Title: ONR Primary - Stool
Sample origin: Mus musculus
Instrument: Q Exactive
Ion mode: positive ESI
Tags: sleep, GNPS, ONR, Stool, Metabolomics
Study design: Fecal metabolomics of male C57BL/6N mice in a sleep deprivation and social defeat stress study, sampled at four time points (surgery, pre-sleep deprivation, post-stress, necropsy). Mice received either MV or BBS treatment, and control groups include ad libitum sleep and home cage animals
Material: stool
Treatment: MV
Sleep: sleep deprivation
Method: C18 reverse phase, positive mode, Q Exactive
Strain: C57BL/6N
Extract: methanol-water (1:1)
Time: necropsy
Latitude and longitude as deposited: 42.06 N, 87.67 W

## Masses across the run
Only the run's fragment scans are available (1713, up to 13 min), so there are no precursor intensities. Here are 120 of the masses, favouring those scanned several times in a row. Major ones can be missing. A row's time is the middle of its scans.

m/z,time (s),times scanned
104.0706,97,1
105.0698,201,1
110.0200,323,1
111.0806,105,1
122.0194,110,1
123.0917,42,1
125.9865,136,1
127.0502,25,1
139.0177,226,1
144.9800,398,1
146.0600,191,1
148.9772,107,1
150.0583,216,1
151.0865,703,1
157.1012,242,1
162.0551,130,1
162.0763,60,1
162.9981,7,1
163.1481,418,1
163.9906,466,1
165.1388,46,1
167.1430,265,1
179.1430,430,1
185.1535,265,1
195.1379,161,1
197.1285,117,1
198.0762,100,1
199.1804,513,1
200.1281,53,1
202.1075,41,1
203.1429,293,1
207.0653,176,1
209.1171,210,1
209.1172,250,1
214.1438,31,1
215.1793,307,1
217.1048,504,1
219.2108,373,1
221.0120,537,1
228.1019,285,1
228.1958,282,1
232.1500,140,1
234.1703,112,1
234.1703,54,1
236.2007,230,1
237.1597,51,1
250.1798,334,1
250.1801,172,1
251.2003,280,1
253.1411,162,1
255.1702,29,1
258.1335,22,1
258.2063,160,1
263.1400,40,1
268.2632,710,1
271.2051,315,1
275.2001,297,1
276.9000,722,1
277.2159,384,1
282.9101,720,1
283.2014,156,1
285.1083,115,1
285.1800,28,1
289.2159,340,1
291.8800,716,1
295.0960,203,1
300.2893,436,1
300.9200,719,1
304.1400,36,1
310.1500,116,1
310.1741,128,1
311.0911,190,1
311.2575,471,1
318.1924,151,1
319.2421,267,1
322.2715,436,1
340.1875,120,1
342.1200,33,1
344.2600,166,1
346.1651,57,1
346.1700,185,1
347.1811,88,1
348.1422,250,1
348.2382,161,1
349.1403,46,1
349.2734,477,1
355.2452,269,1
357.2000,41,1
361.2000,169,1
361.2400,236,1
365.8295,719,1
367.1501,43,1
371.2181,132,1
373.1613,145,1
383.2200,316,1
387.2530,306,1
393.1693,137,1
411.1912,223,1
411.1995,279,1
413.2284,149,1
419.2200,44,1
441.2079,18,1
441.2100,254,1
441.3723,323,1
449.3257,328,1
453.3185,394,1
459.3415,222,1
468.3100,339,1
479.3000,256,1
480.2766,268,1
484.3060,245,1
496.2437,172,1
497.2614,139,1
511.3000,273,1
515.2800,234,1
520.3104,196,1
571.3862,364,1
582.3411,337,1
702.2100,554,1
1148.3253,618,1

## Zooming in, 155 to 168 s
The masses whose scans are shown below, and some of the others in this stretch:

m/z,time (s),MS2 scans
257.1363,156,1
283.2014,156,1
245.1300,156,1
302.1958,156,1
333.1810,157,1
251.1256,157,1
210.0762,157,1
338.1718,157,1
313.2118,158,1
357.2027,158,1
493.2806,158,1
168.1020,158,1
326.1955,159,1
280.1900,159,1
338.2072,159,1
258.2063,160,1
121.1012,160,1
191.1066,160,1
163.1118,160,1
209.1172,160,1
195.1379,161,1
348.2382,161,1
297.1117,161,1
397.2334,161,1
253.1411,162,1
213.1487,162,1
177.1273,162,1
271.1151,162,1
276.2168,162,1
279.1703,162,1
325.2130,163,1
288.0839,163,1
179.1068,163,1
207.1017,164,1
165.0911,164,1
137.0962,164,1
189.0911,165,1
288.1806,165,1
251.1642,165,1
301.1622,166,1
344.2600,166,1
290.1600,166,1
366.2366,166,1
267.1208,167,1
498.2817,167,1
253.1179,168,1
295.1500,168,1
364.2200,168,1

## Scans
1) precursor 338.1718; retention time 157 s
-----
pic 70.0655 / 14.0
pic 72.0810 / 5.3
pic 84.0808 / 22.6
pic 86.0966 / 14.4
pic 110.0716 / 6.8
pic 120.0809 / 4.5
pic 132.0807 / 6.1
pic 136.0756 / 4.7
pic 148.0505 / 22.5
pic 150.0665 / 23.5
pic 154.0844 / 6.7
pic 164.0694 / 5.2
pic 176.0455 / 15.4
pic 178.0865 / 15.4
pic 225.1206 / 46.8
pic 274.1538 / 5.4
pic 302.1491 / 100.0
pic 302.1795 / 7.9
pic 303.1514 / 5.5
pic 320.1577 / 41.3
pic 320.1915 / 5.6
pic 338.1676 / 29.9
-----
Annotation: Ion formula probably C16H24N3O5+. A better scan would help confirm this.
Fragment ions:
m/z 70.0655 C4H8N+
m/z 72.0810 C4H10N+
m/z 84.0808 C5H10N+
m/z 86.0966 C5H12N+
m/z 110.0716 C5H8N3+
m/z 120.0809 C8H10N+
m/z 132.0807 C9H10N+
m/z 136.0756 C8H10NO+
m/z 148.0505 C7H6N3O+
m/z 150.0665 C7H8N3O+
m/z 176.0455 C8H6N3O2+
m/z 178.0865 C10H12NO2+
m/z 302.1491 C16H20N3O3+ loss of 2 H2O
m/z 338.1676 precursor

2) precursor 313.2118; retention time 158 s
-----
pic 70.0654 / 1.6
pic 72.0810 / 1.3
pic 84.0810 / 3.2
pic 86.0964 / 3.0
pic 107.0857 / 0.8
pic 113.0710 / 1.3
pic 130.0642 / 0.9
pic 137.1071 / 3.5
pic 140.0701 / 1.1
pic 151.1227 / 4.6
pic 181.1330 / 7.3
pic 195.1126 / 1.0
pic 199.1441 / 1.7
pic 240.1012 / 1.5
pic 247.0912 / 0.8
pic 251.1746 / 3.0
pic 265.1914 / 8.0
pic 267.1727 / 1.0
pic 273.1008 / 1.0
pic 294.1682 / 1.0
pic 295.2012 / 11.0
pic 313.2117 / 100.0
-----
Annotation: Ion formula probably C16H29N2O4+.
Fragment ions:
m/z 70.0654 C4H8N+
m/z 72.0810 C4H10N+
m/z 84.0810 C5H10N+
m/z 86.0964 C5H12N+
m/z 107.0857 C8H11+
m/z 113.0710 C5H9N2O+
m/z 130.0642 C9H8N+
m/z 137.1071 C8H13N2+
m/z 140.0701 C7H10NO2+
m/z 151.1227 C9H15N2+
m/z 181.1330 C10H17N2O+
m/z 195.1126 C10H15N2O2+
m/z 199.1441 C10H19N2O2+
m/z 251.1746 C14H23N2O2+ loss of C2H6O2
m/z 265.1914 C15H25N2O2+ loss of CH4O2
m/z 295.2012 C16H27N2O3+ loss of H2O
m/z 313.2117 precursor

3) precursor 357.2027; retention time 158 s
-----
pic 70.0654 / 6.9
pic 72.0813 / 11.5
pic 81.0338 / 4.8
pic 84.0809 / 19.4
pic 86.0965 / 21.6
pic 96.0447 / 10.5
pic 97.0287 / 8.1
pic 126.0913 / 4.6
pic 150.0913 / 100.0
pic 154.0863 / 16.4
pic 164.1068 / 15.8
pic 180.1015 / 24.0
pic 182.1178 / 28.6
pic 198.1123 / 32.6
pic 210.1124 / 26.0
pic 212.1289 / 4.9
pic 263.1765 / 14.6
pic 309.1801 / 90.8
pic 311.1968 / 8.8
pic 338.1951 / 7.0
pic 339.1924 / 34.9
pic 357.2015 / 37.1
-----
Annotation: Ion formula probably C17H29N2O6+.
Fragment ions:
m/z 70.0654 C4H8N+
m/z 72.0813 C4H10N+
m/z 81.0338 C5H5O+
m/z 84.0809 C5H10N+
m/z 86.0965 C5H12N+
m/z 96.0447 C5H6NO+
m/z 97.0287 C5H5O2+
m/z 126.0913 C7H12NO+
m/z 150.0913 C9H12NO+
m/z 154.0863 C8H12NO2+
m/z 164.1068 C10H14NO+
m/z 180.1015 C10H14NO2+
m/z 182.1178 C10H16NO2+
m/z 198.1123 C10H16NO3+
m/z 210.1124 C11H16NO3+
m/z 212.1289 C11H18NO3+
m/z 263.1765 C15H23N2O2+ loss of C2H6O4
m/z 309.1801 C16H25N2O4+ loss of CH4O2
m/z 311.1968 C16H27N2O4+ loss of CH2O2
m/z 339.1924 C17H27N2O5+ loss of H2O
m/z 357.2015 precursor

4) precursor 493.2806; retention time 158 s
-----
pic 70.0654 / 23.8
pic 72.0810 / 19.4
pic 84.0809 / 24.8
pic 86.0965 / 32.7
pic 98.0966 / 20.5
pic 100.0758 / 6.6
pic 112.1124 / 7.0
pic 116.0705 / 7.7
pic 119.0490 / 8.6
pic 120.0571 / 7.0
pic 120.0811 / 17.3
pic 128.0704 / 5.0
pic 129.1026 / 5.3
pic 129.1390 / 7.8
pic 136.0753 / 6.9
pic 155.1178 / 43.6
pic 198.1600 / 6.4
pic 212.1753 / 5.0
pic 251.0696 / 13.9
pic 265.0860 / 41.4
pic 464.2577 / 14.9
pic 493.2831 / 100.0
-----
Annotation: Ion formula probably C28H37N4O4+.
Structure candidates for C28H36N4O4 [M+H]+, most likely first:
O=C1C2c3cc(ccc3OC2c2ccc(O)cc2)C2CC(O)=NCCCN1CCCCNCCCN2, p=0.21
other, p=0.79
Fragment ions:
m/z 70.0654 C4H8N+
m/z 72.0810 C4H10N+
m/z 84.0809 C5H10N+
m/z 86.0965 C5H12N+
m/z 98.0966 C6H12N+
m/z 100.0758 C5H10NO+
m/z 112.1124 C7H14N+
m/z 116.0705 C5H10NO2+
m/z 119.0490 C8H7O+
m/z 120.0571 C8H8O+•
m/z 120.0811 C8H10N+
m/z 128.0704 C6H10NO2+
m/z 129.1026 C6H13N2O+
m/z 129.1390 C7H17N2+
m/z 136.0753 C8H10NO+
m/z 155.1178 C8H15N2O+
m/z 198.1600 C10H20N3O+
m/z 212.1753 C11H22N3O+
m/z 251.0696 C16H11O3+
m/z 265.0860 C17H13O3+
m/z 493.2831 precursor

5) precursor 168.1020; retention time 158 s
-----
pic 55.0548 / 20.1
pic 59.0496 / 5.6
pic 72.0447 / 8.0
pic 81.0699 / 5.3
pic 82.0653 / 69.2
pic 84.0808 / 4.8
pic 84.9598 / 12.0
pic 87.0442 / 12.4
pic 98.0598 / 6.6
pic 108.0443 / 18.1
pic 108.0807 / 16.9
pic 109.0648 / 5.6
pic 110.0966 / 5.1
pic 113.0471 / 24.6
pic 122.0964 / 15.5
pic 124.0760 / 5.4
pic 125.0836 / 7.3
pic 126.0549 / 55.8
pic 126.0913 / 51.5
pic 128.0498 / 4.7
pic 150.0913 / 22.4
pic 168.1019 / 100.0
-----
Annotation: The ion is C9H14NO2+.
Fragment ions:
m/z 55.0548 C4H7+
m/z 59.0496 C3H7O+
m/z 72.0447 C3H6NO+ loss of C6H8O
m/z 81.0699 C6H9+ loss of C3H5NO2
m/z 82.0653 C5H8N+ loss of C4H6O2
m/z 84.0808 C5H10N+ loss of C4H4O2
m/z 87.0442 C4H7O2+ loss of C5H7N
m/z 98.0598 C5H8NO+ loss of C4H6O
m/z 108.0443 C6H6NO+ loss of C3H8O
m/z 108.0807 C7H10N+ loss of C2H4O2
m/z 109.0648 C7H9O+ loss of C2H5NO
m/z 110.0966 C7H12N+ loss of C2H2O2
m/z 122.0964 C8H12N+ loss of CH2O2
m/z 124.0760 C7H10NO+ loss of C2H4O
m/z 126.0549 C6H8NO2+ loss of C3H6
m/z 126.0913 C7H12NO+ loss of C2H2O
m/z 150.0913 C9H12NO+ loss of H2O
m/z 168.1019 precursor

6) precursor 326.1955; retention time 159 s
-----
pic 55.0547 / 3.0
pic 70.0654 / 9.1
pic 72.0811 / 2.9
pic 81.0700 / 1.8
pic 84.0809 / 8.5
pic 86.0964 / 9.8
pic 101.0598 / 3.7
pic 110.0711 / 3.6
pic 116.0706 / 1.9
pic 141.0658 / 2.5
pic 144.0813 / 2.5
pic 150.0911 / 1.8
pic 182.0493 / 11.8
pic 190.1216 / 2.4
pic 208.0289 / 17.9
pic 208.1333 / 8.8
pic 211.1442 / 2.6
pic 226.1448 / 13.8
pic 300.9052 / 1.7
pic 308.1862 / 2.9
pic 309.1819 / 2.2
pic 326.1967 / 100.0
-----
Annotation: Ion formula probably C17H28NO5+. This ion alone may not settle the call.
Fragment ions:
m/z 55.0547 C4H7+
m/z 70.0654 C4H8N+
m/z 72.0811 C4H10N+
m/z 81.0700 C6H9+
m/z 84.0809 C5H10N+
m/z 86.0964 C5H12N+
m/z 101.0598 C5H9O2+
m/z 116.0706 C5H10NO2+
m/z 144.0813 C10H10N+
m/z 150.0911 C9H12NO+
m/z 208.1333 C12H18NO2+
m/z 226.1448 C12H20NO3+
m/z 308.1862 C17H26NO4+ loss of H2O
m/z 326.1967 precursor

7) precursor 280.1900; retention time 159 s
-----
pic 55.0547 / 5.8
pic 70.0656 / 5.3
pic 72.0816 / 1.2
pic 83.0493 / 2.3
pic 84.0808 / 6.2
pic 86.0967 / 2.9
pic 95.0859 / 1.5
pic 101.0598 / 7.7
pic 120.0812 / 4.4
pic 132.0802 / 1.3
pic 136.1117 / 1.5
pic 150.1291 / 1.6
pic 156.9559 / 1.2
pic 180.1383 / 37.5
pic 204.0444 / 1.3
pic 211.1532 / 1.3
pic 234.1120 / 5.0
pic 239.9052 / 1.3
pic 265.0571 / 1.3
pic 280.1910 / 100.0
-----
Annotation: The ion is C16H26NO3+.
Fragment ions:
m/z 55.0547 C4H7+
m/z 70.0656 C4H8N+
m/z 83.0493 C5H7O+
m/z 84.0808 C5H10N+
m/z 86.0967 C5H12N+
m/z 95.0859 C7H11+
m/z 101.0598 C5H9O2+
m/z 120.0812 C8H10N+
m/z 136.1117 C9H14N+
m/z 180.1383 C11H18NO+
m/z 280.1910 precursor

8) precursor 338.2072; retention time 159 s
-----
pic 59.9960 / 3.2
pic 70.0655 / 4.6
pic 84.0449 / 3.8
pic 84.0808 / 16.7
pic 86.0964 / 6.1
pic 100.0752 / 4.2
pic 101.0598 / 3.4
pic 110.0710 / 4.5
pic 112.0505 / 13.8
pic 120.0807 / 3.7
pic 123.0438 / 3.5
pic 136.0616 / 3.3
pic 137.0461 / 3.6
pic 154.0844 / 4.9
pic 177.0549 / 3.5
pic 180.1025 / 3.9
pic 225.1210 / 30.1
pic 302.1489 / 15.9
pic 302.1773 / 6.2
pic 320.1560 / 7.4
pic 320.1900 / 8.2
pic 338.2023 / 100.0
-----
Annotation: Small ions: 120.0807 C8H10N+, 112.0505 C4H6N3O+, 110.0710 C5H8N3+, 101.0598 C5H9O2+, 86.0964 C5H12N+, 84.0808 C5H10N+, 84.0449 C4H6NO+, 70.0655 C4H8N+.

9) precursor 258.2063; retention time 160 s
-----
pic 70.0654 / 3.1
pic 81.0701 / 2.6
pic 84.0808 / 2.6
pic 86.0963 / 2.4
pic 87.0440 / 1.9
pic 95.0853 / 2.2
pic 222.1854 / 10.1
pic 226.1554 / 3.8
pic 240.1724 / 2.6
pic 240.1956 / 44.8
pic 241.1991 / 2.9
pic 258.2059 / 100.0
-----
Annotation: The ion is C14H28NO3+.
Fragment ions:
m/z 70.0654 C4H8N+
m/z 81.0701 C6H9+
m/z 84.0808 C5H10N+
m/z 86.0963 C5H12N+
m/z 87.0440 C4H7O2+
m/z 95.0853 C7H11+
m/z 222.1854 C14H24NO+ loss of 2 H2O
m/z 240.1956 C14H26NO2+ loss of H2O
m/z 258.2059 precursor

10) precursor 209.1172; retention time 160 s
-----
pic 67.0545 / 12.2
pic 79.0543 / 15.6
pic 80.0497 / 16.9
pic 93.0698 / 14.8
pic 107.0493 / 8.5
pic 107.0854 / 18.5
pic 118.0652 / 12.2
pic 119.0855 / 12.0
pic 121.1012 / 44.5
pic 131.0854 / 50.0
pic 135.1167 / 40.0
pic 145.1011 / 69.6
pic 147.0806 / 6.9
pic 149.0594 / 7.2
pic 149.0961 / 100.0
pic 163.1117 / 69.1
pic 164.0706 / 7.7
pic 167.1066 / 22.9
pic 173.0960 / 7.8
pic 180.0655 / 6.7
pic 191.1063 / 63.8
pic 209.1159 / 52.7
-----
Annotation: [M+H-H2O]+ of C12H18O4; a weak lead is 12-hydroxyjasmonic acid, O=C(O)CC1CCC(=O)C1CC=CCCO or something close to it.
Structure candidates for C12H18O4 [M+H-H2O]+, most likely first:
12-hydroxyjasmonic acid, O=C(O)CC1CCC(=O)C1CC=CCCO, p=0.22
4'-hydroxyjasmonic acid, CC(O)C=CCC1C(=O)CCC1CC(=O)O, p=0.06
other, p=0.72
Fragment ions:
m/z 67.0545 C5H7+
m/z 79.0543 C6H7+
m/z 93.0698 C7H9+
m/z 107.0493 C7H7O+
m/z 107.0854 C8H11+
m/z 119.0855 C9H11+ loss of C3H6O3
m/z 121.1012 C9H13+ loss of C3H4O3
m/z 131.0854 C10H11+ loss of C2H6O3
m/z 135.1167 C10H15+ loss of C2H2O3
m/z 145.1011 C11H13+ loss of CH2O2 + H2O
m/z 147.0806 C10H11O+ loss of C2H6O2
m/z 149.0594 C9H9O2+ loss of C3H8O
m/z 149.0961 C10H13O+ loss of C2H4O2
m/z 163.1117 C11H15O+ loss of CH2O2
m/z 167.1066 C10H15O2+ loss of C2H2O
m/z 173.0960 C12H13O+ loss of 2 H2O
m/z 191.1063 C12H15O2+ loss of H2O
m/z 209.1159 precursor

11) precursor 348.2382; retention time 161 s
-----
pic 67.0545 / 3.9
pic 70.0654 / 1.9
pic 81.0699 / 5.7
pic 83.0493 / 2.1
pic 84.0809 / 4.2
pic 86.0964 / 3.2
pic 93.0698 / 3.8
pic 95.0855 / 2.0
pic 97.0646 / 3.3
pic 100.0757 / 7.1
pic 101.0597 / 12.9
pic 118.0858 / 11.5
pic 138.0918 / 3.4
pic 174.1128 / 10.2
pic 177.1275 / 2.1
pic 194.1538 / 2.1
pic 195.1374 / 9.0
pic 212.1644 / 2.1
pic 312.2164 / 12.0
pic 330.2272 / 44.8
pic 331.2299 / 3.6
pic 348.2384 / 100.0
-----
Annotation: Ion C17H34NO6+, likely [M+H]+ of C17H33NO6; structure open. Class: Fatty Acyls.
Fragment ions:
m/z 67.0545 C5H7+
m/z 70.0654 C4H8N+
m/z 81.0699 C6H9+
m/z 83.0493 C5H7O+
m/z 84.0809 C5H10N+
m/z 86.0964 C5H12N+
m/z 93.0698 C7H9+
m/z 95.0855 C7H11+
m/z 97.0646 C6H9O+
m/z 100.0757 C5H10NO+
m/z 101.0597 C5H9O2+
m/z 118.0858 C5H12NO2+
m/z 138.0918 C8H12NO+
m/z 174.1128 C8H16NO3+
m/z 177.1275 C12H17O+
m/z 212.1644 C12H22NO2+
m/z 312.2164 C17H30NO4+ loss of 2 H2O
m/z 330.2272 C17H32NO5+ loss of H2O
m/z 348.2384 precursor

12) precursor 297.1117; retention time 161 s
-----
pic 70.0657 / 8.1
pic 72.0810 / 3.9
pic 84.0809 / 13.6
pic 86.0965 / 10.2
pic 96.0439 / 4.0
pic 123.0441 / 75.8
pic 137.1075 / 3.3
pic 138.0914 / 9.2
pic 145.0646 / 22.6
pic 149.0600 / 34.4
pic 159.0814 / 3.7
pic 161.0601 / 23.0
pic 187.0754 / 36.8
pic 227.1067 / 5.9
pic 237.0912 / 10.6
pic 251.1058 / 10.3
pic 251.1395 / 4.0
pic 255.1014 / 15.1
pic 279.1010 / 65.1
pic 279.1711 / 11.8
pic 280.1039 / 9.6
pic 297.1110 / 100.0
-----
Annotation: Neutral losses: H2O to 279.1010, C2H2O to 255.1014, CH2O2 to 251.1058, C2H4O2 to 237.0912. Small ions: 138.0914 C8H12NO+, 123.0441 C7H7O2+, 86.0965 C5H12N+, 84.0809 C5H10N+, 72.0810 C4H10N+, 70.0657 C4H8N+.

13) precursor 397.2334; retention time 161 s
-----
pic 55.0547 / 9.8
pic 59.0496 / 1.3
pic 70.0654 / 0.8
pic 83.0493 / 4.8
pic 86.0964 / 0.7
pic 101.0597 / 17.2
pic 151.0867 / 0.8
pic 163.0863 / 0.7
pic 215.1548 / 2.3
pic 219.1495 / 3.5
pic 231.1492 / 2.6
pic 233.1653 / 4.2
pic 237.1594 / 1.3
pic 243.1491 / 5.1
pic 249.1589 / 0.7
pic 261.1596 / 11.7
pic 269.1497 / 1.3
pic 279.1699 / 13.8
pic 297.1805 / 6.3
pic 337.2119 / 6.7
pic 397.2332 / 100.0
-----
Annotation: Neutral losses: C2H4O2 to 337.2119. Formula candidates: C20H33N2O6+, score 0.65. Top candidate: [M+H]+ of C20H32N2O6. If C20H33N2O6+: fragments: 337.2119 C18H29N2O4+, 297.1805 C15H25N2O4+, 279.1699 C15H23N2O3+, 269.1497 C13H21N2O4+, 261.1596 C15H21N2O2+, 249.1589 C14H21N2O2+, 237.1594 C13H21N2O2+, 233.1653 C14H21N2O+, 231.1492 C14H19N2O+, 219.1495 C13H19N2O+, 215.1548 C14H19N2+, 163.0863 C9H11N2O+, 151.0867 C8H11N2O+, 101.0597 C5H9O2+, 86.0964 C5H12N+, 83.0493 C5H7O+, 70.0654 C4H8N+, 59.0496 C3H7O+, 55.0547 C4H7+.

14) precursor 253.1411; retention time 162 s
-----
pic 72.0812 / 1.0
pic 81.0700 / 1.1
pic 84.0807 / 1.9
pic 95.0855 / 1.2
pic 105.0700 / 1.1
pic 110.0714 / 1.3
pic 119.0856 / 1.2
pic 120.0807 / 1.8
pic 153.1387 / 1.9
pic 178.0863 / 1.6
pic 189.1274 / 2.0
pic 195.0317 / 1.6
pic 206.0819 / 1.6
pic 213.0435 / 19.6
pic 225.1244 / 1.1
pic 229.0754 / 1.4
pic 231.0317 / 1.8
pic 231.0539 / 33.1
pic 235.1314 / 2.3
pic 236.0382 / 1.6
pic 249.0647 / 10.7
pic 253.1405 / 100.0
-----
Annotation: Ion formula probably C12H22NaO4+. This spectrum alone may not be enough to confirm it.

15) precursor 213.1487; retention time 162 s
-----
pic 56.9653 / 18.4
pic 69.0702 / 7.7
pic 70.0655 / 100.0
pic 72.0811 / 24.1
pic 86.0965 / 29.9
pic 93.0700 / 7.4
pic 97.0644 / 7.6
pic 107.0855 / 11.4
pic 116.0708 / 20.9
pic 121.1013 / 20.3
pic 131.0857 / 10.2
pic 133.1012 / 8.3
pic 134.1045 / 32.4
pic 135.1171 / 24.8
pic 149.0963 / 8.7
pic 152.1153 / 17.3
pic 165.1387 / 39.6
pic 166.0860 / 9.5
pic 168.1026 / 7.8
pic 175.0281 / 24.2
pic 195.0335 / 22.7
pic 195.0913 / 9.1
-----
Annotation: Small ions: 168.1026 C9H14NO2+, 165.1387 C10H17N2+, 135.1171 C10H15+, 121.1013 C9H13+, 107.0855 C8H11+, 93.0700 C7H9+, 69.0702 C5H9+.

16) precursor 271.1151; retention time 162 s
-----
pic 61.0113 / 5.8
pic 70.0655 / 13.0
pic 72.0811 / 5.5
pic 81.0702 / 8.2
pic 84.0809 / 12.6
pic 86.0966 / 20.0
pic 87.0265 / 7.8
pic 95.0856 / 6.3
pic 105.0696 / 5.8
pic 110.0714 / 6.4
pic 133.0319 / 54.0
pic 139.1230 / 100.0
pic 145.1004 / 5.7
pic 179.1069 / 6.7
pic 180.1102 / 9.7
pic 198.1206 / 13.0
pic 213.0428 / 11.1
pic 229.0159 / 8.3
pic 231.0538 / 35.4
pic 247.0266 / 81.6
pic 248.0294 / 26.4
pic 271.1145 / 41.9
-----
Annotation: Small ions: 139.1230 C8H15N2+, 110.0714 C5H8N3+, 105.0696 C8H9+, 95.0856 C7H11+, 86.0966 C5H12N+, 84.0809 C5H10N+, 81.0702 C6H9+, 72.0811 C4H10N+, 70.0655 C4H8N+.

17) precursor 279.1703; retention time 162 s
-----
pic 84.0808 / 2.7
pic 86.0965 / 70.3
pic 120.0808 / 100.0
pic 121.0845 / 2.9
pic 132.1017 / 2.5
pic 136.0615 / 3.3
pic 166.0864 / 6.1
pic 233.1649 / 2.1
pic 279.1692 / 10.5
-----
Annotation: The ion is C15H23N2O3+. Class: Carboxylic acids and derivatives.
Fragment ions:
m/z 86.0965 C5H12N+
m/z 120.0808 C8H10N+
m/z 166.0864 C9H12NO2+
m/z 279.1692 precursor

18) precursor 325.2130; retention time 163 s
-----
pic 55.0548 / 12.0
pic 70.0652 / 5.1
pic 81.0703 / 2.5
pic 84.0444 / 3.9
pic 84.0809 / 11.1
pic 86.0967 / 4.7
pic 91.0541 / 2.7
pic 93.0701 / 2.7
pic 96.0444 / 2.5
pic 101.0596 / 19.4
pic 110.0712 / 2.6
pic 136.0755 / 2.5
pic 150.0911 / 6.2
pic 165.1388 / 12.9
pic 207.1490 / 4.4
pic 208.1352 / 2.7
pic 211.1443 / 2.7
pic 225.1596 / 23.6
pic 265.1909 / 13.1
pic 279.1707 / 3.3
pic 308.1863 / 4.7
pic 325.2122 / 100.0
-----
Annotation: Neutral losses: NH3 to 308.1863, C2H6O to 279.1707. Formula candidates: C17H29N2O4+, score 0.84. If C17H29N2O4+: assigned product ions: 308.1863 C17H26NO4+, 279.1707 C15H23N2O3+, 265.1909 C15H25N2O2+, 225.1596 C12H21N2O2+, 211.1443 C11H19N2O2+, 207.1490 C12H19N2O+, 165.1388 C10H17N2+, 150.0911 C9H12NO+, 136.0755 C8H10NO+, 101.0596 C5H9O2+, 96.0444 C5H6NO+, 93.0701 C7H9+, 91.0541 C7H7+, 86.0967 C5H12N+, 84.0809 C5H10N+, 84.0444 C4H6NO+, 81.0703 C6H9+, 70.0652 C4H8N+, 55.0548 C4H7+.

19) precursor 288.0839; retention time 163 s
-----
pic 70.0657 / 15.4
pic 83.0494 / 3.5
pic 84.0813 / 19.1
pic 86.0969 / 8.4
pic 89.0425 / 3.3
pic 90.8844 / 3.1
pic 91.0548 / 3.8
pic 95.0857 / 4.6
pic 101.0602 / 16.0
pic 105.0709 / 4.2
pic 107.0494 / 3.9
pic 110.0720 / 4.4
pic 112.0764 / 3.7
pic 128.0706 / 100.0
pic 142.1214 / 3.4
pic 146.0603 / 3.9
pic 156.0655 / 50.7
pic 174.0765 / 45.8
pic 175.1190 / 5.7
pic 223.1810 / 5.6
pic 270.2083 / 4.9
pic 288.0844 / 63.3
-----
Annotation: Formula candidates: C8H19NO8P+, score 0.56; C13H15NNaO5+, score 0.09. If C8H19NO8P+: fragments: 174.0765 C7H12NO4+, 156.0655 C7H10NO3+, 128.0706 C6H10NO2+, 105.0709 C8H9+, 101.0602 C5H9O2+, 95.0857 C7H11+, 86.0969 C5H12N+, 84.0813 C5H10N+, 70.0657 C4H8N+.

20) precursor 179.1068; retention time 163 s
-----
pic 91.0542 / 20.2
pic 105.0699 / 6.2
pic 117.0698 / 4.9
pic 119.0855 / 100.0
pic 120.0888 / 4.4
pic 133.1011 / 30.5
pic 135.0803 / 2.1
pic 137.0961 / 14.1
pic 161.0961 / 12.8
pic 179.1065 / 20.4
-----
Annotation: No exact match. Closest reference: 3-hydroxy-4,6-nonadienoic acid, CCC=CC=CC(O)CC(=O)O ([M+H-H2O]+ 153.0910), shifted by +26.0157 (+C2H2). 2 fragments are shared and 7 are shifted. Ion formula C11H15O2+. Suggests C2H2 more (two carbons and a double bond). Treat the relationship as a lead only.
Fragment ions:
m/z 91.0542 C7H7+ loss of C4H8O2
m/z 105.0699 C8H9+ loss of C3H6O2
m/z 117.0698 C9H9+ loss of C2H6O2
m/z 119.0855 C9H11+ loss of C2H4O2
m/z 133.1011 C10H13+ loss of CH2O2
m/z 135.0803 C9H11O+ loss of C2H4O
m/z 137.0961 C9H13O+ loss of C2H2O
m/z 161.0961 C11H13O+ loss of H2O
m/z 179.1065 precursor

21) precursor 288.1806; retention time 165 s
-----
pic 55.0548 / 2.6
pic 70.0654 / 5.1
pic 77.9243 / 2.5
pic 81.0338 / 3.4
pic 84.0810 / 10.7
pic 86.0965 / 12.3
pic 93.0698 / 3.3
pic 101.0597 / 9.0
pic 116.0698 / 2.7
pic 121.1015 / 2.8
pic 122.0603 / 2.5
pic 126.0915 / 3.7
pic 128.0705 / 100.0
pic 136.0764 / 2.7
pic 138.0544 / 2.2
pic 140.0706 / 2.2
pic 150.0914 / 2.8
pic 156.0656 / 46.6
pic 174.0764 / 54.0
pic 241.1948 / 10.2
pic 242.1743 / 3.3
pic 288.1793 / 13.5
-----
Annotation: Ion C14H26NO5+, likely [M+H]+ of C14H25NO5; structure open. Class: Carboxylic acids and derivatives.
Fragment ions:
m/z 70.0654 C4H8N+
m/z 84.0810 C5H10N+
m/z 86.0965 C5H12N+
m/z 101.0597 C5H9O2+
m/z 128.0705 C6H10NO2+
m/z 156.0656 C7H10NO3+
m/z 174.0764 C7H12NO4+
m/z 288.1793 precursor

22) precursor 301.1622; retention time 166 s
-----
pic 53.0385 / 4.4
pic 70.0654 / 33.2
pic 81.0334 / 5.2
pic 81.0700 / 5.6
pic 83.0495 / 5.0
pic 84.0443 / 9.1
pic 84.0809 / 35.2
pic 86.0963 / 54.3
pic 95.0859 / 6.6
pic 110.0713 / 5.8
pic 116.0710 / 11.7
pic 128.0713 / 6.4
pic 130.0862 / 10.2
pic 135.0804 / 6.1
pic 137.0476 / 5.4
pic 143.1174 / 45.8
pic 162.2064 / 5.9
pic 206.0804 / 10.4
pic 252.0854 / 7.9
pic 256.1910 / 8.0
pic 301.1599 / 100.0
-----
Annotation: Small ions: 135.0804 C9H11O+, 130.0862 C6H12NO2+, 128.0713 C6H10NO2+, 116.0710 C5H10NO2+, 110.0713 C5H8N3+, 95.0859 C7H11+, 86.0963 C5H12N+, 84.0809 C5H10N+, 84.0443 C4H6NO+, 83.0495 C5H7O+, 81.0700 C6H9+, 81.0334 C5H5O+, 70.0654 C4H8N+, 53.0385 C4H5+.

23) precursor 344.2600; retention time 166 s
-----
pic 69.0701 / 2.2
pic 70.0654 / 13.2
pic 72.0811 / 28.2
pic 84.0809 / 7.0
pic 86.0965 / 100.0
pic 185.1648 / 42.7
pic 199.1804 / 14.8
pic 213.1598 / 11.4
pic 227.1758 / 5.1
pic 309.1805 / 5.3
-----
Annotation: Small ions: 86.0965 C5H12N+, 84.0809 C5H10N+, 72.0811 C4H10N+, 70.0654 C4H8N+.

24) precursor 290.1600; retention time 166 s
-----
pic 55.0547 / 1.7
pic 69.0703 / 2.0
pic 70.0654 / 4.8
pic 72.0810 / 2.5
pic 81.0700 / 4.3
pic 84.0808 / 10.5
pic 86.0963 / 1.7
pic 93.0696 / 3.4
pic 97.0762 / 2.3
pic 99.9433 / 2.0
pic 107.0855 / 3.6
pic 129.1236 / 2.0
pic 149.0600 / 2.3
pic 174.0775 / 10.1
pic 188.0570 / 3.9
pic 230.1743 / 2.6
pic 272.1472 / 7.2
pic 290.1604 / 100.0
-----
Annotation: Ion formula probably C14H20N5O2+. A better scan would help confirm this.
Fragment ions:
m/z 55.0547 C4H7+
m/z 69.0703 C5H9+
m/z 70.0654 C4H8N+
m/z 72.0810 C4H10N+
m/z 81.0700 C6H9+
m/z 84.0808 C5H10N+
m/z 86.0963 C5H12N+
m/z 93.0696 C7H9+
m/z 97.0762 C5H9N2+
m/z 107.0855 C8H11+
m/z 149.0600 C9H9O2+
m/z 174.0775 C8H8N5+
m/z 188.0570 C8H6N5O+
m/z 290.1604 precursor

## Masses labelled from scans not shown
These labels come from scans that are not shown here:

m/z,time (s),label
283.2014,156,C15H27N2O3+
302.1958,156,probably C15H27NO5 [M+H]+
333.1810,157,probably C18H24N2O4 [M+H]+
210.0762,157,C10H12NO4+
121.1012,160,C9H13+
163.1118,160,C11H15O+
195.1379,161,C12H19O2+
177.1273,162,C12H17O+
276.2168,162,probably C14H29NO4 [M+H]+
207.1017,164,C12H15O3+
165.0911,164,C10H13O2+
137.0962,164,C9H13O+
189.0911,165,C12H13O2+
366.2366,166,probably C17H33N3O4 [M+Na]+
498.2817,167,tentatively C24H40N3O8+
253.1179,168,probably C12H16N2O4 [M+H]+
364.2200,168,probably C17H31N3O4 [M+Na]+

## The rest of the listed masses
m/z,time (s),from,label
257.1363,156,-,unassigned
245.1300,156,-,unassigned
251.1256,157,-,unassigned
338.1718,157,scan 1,tentatively C16H24N3O5+
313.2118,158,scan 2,tentatively C16H29N2O4+
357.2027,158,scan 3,tentatively C17H29N2O6+
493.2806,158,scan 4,tentatively C28H37N4O4+
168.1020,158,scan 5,C9H14NO2+
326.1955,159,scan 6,tentatively C17H28NO5+
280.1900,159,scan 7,C16H26NO3+
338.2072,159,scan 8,unassigned
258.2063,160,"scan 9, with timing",probably [M+H-H2O]+ of the molecule that gives 276.2168 (C14H29NO4)
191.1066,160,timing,probably [M+H-2H2O]+ of the molecule that gives 209.1172 (tentatively 12-hydroxyjasmonic acid or an isomer)
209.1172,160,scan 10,"tentatively 12-hydroxyjasmonic acid or an isomer, C12H18O4 [M+H-H2O]+"
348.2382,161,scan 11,probably C17H33NO6 [M+H]+
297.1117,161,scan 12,unassigned
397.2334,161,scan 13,unassigned
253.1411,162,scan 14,tentatively C12H22NaO4+
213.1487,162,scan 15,unassigned
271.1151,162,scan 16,unassigned
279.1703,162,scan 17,C15H23N2O3+
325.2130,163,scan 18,unassigned
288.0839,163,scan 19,unassigned
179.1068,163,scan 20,C11H15O2+
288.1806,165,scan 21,probably C14H25NO5 [M+H]+
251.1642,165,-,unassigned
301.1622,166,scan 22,unassigned
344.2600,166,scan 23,unassigned
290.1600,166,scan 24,tentatively C14H20N5O2+
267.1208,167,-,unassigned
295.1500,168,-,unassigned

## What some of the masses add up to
- At 160 s, 2 masses probably come from one molecule, tentatively 12-hydroxyjasmonic acid or an isomer (C12H18O4): 209.1172 [M+H-H2O]+ and 191.1066 [M+H-2H2O]+.
- At 162 s, 2 masses probably come from one molecule, C14H29NO4: 276.2168 [M+H]+ and 258.2063 [M+H-H2O]+.